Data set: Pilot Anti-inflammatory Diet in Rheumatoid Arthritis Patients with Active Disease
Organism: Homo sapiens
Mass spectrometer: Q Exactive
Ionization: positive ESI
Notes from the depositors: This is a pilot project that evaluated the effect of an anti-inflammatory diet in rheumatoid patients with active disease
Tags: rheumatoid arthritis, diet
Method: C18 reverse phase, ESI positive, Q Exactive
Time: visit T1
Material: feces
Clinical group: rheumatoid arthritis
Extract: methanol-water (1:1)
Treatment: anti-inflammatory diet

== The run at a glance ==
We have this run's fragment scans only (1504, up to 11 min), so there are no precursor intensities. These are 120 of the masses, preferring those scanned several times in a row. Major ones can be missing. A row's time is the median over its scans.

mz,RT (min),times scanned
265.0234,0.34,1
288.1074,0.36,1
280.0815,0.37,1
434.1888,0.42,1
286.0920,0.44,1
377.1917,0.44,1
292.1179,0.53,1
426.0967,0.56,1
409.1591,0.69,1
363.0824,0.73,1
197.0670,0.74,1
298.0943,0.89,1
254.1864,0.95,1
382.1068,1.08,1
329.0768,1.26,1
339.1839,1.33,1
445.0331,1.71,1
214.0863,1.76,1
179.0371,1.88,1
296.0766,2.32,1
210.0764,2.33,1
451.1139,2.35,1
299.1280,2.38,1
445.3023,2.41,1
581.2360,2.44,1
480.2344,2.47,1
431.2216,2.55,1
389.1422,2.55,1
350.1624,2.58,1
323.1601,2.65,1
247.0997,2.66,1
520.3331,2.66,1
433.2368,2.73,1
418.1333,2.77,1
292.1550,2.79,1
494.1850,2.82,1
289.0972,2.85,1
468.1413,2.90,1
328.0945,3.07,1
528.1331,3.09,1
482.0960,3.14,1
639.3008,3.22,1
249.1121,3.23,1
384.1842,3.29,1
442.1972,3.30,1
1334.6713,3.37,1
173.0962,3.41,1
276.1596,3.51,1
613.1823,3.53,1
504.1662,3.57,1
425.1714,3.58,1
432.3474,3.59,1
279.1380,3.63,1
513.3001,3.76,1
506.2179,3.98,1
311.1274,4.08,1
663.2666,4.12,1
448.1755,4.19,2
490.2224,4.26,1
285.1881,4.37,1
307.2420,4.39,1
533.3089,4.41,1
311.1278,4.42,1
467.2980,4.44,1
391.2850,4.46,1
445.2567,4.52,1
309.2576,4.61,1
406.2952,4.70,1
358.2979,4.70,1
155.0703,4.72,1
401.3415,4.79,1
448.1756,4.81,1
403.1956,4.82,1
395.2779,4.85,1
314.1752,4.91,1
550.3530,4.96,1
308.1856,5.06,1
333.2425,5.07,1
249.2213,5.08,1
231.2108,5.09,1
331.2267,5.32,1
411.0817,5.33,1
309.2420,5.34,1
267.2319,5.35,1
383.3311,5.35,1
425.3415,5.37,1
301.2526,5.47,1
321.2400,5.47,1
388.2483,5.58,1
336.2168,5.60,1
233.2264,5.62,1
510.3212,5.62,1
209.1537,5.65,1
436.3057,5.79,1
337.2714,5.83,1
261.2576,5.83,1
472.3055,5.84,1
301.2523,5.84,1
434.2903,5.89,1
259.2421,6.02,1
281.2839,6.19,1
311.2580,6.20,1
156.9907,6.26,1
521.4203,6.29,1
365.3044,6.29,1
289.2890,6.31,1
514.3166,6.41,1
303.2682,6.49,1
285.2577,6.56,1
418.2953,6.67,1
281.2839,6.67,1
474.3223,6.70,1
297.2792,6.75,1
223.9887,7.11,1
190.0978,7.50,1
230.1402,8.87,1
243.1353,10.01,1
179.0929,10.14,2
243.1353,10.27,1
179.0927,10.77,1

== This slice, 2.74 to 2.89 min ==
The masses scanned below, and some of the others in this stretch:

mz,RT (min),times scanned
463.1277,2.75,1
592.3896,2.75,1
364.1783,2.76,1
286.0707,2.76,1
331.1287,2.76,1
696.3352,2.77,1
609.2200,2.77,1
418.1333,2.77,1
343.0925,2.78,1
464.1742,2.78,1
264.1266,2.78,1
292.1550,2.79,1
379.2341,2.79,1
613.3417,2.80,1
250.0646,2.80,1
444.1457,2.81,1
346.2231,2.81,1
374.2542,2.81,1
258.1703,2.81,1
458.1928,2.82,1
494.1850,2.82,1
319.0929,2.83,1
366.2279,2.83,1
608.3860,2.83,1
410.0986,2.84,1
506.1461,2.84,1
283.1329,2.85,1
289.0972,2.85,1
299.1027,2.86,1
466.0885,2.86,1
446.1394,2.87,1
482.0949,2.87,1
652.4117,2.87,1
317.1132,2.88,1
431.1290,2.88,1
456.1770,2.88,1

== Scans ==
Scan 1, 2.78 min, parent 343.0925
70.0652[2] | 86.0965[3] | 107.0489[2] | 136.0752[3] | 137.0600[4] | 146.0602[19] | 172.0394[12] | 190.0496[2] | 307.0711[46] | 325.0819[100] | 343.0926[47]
The ion is C17H15N2O6+.

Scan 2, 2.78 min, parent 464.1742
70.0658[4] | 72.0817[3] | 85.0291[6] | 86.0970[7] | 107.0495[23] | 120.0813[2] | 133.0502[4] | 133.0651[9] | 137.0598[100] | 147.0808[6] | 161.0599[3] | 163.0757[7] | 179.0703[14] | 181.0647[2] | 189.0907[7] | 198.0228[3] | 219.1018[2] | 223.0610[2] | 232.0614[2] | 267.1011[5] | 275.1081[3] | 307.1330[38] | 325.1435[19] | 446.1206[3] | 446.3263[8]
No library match. No formula scored well. By mass alone: 107.0495 C7H7O+, 86.0970 C5H12N+.

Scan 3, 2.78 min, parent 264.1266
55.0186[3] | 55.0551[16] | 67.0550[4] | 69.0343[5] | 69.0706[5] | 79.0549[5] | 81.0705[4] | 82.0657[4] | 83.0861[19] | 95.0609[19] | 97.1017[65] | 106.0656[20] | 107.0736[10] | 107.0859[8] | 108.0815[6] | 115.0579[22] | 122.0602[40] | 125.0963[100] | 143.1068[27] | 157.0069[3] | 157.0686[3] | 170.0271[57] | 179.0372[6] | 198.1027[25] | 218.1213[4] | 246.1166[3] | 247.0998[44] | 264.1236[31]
Ion C11H22NO4S+, likely [M+H]+ of C11H21NO4S; structure open.
Candidates for C11H21NO4S [M+H]+, with the chance of each:
- CCCCCC(CC(=O)O)SCC(N)C(=O)O (in silico) 15%
- not listed 85%

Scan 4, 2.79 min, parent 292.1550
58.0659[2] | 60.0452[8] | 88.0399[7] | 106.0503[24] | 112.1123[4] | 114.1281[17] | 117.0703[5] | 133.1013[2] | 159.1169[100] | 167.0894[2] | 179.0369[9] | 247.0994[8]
Ion C16H22NO4+, likely [M+H]+ of C16H21NO4; structure open.

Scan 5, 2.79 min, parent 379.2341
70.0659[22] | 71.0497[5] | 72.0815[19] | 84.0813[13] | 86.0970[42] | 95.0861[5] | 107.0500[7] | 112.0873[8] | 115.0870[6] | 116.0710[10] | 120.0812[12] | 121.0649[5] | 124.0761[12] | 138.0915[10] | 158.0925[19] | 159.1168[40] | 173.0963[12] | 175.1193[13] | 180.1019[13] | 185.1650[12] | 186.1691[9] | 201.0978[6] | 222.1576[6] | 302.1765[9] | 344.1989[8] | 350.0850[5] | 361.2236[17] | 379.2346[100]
Ion C19H31N4O4+, likely [M+H]+ of C19H30N4O4; structure open.

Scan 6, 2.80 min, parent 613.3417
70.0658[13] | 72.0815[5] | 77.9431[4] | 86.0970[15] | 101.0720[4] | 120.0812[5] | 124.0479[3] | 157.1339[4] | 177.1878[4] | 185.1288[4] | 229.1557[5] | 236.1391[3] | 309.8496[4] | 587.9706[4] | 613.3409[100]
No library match. No formula scored well. By mass alone: 157.1339 C8H17N2O+, 120.0812 C8H10N+, 86.0970 C5H12N+, 70.0658 C4H8N+. Commonly read as 120.0812 (phenylalanine immonium), 86.0970 (leucine or isoleucine immonium), 70.0658 (proline immonium), though other structures fit.

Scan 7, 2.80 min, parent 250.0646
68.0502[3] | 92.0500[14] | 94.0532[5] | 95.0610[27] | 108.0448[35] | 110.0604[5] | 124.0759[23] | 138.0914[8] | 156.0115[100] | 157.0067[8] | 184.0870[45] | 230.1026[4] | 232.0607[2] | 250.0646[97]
Level 2: Sulfapyridine | C11H11N3O2S | [M+H]+ | Nc1ccc(S(=O)(=O)Nc2ccccn2)cc1

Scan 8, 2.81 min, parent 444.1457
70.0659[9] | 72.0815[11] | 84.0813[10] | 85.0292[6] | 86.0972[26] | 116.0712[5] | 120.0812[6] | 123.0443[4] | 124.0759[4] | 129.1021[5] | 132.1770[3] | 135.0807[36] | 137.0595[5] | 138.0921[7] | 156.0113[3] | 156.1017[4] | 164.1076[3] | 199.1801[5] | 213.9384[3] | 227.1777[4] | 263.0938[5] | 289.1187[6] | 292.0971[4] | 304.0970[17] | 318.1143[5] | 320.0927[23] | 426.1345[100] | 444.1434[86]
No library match. Candidate ion formulas, none certain: C23H23FNO7+ 0.20. By mass alone: 138.0921 C8H12NO+, 135.0807 C9H11O+, 120.0812 C8H10N+, 116.0712 C5H10NO2+, 84.0813 C5H10N+.

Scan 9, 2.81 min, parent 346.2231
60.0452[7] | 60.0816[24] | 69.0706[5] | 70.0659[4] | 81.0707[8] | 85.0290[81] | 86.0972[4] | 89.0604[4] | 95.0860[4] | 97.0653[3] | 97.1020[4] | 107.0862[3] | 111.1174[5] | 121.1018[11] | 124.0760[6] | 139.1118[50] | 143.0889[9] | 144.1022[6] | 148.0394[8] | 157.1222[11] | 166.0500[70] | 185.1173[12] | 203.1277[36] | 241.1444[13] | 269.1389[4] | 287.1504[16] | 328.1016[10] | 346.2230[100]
Lipid: CAR 10:1;O2 (C17H31NO6, [M+H]+).

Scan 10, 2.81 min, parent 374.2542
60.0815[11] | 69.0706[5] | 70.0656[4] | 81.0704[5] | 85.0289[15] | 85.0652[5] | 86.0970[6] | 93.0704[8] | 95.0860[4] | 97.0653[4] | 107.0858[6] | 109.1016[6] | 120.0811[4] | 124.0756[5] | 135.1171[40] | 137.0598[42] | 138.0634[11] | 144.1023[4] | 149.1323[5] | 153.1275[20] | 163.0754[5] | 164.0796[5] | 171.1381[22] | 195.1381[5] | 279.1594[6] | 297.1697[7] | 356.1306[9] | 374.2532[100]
Fragments: 171.1381 C10H19O2+, 153.1275 C10H17O+, 137.0598 C8H9O2+, 135.1171 C10H15+, 85.0289 C4H5O2+, 60.0815 C3H10N+. Ion C19H36NO6+, likely [M+H]+ of C19H35NO6; structure open. Class: Fatty Acyls.

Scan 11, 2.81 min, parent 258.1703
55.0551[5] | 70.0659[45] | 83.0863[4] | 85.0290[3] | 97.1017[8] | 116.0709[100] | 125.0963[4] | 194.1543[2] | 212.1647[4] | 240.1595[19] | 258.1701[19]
Ion C13H24NO4+, likely [M+H]+ of C13H23NO4; structure open. Class: Carboxylic acids and derivatives.
Candidates for C13H23NO4 [M+H]+, with the chance of each:
- CCCCCC(O)CC(=O)N1CCCC1C(=O)O (in silico) 15%
- not listed 85%

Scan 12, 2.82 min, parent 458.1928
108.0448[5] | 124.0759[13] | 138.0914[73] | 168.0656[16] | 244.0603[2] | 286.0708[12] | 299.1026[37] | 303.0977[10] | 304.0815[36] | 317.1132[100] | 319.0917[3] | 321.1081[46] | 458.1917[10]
Assigned ions: 321.1081 C15H17N2O6+, 317.1132 C16H17N2O5+, 304.0815 C15H14NO6+, 299.1026 C16H15N2O4+, 168.0656 C8H10NO3+, 138.0914 C8H12NO+. Best ion formula, uncertain: C23H28N3O7+.

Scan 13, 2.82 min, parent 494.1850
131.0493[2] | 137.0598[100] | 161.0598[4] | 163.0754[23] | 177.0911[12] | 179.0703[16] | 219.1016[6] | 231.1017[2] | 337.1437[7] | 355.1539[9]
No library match. Candidate ion formulas, none certain: C24H32NO8S+ 0.13.

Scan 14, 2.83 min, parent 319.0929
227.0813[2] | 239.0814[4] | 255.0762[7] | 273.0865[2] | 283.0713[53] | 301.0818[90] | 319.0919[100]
Peaks explained: 301.0818 C15H13N2O5+, 283.0713 C15H11N2O4+. The ion is C15H15N2O6+.

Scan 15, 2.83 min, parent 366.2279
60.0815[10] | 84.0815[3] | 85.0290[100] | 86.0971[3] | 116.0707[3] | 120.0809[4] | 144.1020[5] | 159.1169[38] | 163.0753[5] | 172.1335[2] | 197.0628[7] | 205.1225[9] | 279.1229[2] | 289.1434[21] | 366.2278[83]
Ion C20H32NO5+, likely [M+H]+ of C20H31NO5; structure open.

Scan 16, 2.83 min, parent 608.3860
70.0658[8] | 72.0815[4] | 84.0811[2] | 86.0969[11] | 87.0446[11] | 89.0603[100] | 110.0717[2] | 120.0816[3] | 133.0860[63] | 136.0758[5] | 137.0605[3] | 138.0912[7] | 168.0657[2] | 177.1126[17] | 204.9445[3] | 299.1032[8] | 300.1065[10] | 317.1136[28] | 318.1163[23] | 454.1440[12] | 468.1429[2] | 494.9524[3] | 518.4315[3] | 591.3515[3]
[M+NH4]+ of C26H54O14, probably HO-PEG13-OH, OCCOCCOCCOCCOCCOCCOCCOCCOCCOCCOCCOCCOCCO. Class: Organooxygen compounds.
Candidates for C26H54O14 [M+NH4]+, with the chance of each:
- HO-PEG13-OH, OCCOCCOCCOCCOCCOCCOCCOCCOCCOCCOCCOCCOCCO 79%
- not listed 21%

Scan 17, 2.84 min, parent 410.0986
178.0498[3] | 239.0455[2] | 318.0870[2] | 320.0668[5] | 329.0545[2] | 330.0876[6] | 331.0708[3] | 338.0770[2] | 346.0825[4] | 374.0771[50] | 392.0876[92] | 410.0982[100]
Ion C20H16N3O7+, likely [M+H]+ of C20H15N3O7; structure open.

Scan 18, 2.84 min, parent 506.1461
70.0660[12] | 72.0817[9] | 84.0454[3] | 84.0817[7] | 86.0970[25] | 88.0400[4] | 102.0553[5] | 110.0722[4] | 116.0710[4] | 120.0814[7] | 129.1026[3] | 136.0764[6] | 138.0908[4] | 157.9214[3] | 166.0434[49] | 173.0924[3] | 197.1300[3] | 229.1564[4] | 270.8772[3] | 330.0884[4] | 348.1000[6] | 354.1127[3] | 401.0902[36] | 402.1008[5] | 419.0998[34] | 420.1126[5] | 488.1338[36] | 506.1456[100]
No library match. No formula scored well. By mass alone: 136.0764 C8H10NO+, 120.0814 C8H10N+, 116.0710 C5H10NO2+, 102.0553 C4H8NO2+, 86.0970 C5H12N+. Commonly read as 86.0970 (leucine or isoleucine immonium), though other structures fit.

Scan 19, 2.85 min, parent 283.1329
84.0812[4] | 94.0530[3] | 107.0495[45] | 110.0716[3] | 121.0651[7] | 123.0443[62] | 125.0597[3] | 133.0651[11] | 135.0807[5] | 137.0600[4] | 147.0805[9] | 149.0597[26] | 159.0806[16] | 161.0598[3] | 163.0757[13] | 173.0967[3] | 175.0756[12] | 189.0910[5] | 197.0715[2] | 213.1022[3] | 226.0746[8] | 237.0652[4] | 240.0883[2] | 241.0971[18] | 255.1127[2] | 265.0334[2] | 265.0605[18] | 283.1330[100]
The ion is C18H19O3+.

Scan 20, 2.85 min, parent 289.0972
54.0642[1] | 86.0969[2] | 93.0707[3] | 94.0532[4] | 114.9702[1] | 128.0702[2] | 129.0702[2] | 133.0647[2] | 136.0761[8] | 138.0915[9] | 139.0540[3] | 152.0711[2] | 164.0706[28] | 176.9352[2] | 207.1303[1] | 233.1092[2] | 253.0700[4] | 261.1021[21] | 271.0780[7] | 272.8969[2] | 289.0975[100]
Assigned ions: 261.1021 C17H13N2O+, 139.0540 C11H7+, 129.0702 C10H9+. Best ion formula, uncertain: C18H13N2O2+.

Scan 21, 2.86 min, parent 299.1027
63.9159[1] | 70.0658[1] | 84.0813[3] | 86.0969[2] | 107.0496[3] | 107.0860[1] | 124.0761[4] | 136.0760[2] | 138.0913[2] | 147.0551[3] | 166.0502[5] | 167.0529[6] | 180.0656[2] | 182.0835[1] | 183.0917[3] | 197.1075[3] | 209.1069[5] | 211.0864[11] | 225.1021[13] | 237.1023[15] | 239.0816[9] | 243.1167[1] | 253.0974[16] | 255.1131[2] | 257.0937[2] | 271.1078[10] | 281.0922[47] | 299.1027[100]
Fragment formulas: 281.0922 C16H13N2O3+, 253.0974 C15H13N2O2+. The ion is C16H15N2O4+.

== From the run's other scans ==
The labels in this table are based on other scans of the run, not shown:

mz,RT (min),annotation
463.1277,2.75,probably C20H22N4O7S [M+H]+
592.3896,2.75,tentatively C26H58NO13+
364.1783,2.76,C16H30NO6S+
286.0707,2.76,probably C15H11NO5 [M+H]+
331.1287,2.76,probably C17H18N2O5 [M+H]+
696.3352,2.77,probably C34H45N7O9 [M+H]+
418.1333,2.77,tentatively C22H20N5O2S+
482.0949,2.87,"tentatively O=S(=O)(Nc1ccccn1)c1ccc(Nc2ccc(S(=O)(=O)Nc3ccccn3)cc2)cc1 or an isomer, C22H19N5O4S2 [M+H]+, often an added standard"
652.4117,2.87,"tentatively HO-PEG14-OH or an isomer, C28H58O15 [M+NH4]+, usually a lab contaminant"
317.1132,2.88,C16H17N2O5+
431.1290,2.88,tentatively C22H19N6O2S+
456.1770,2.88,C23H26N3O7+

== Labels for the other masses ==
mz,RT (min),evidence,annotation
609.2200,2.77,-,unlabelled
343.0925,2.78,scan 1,C17H15N2O6+
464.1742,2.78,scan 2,unlabelled
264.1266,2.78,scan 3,probably C11H21NO4S [M+H]+
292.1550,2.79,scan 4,probably C16H21NO4 [M+H]+
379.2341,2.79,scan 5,probably C19H30N4O4 [M+H]+
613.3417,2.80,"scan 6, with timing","probably [M+Na]+ of the molecule that gives 608.3860 (likely HO-PEG13-OH), usually a lab contaminant"
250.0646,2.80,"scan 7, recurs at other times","putatively Sulfapyridine, C11H11N3O2S [M+H]+, often an added standard (perhaps background, or a peak's tail)"
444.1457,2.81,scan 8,unlabelled
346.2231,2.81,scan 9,"CAR 10:1;O2, C17H31NO6 [M+H]+"
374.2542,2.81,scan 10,probably C19H35NO6 [M+H]+
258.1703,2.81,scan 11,probably C13H23NO4 [M+H]+
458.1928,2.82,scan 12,tentatively C23H28N3O7+
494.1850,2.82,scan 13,unlabelled
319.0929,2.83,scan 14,C15H15N2O6+
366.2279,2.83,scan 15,probably C20H31NO5 [M+H]+
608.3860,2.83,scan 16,"likely HO-PEG13-OH, C26H54O14 [M+NH4]+, usually a lab contaminant"
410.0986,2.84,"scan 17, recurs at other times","probably C20H15N3O7 [M+H]+ (perhaps background, or a peak's tail)"
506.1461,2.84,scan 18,unlabelled
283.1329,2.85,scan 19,C18H19O3+
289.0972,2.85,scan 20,tentatively C18H13N2O2+
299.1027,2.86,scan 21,C16H15N2O4+
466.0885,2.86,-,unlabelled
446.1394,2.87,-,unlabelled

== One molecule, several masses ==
- At 2.83 min, 2 masses probably come from one molecule, likely HO-PEG13-OH (C26H54O14), usually a lab contaminant: 608.3860 [M+NH4]+ and 613.3417 [M+Na]+.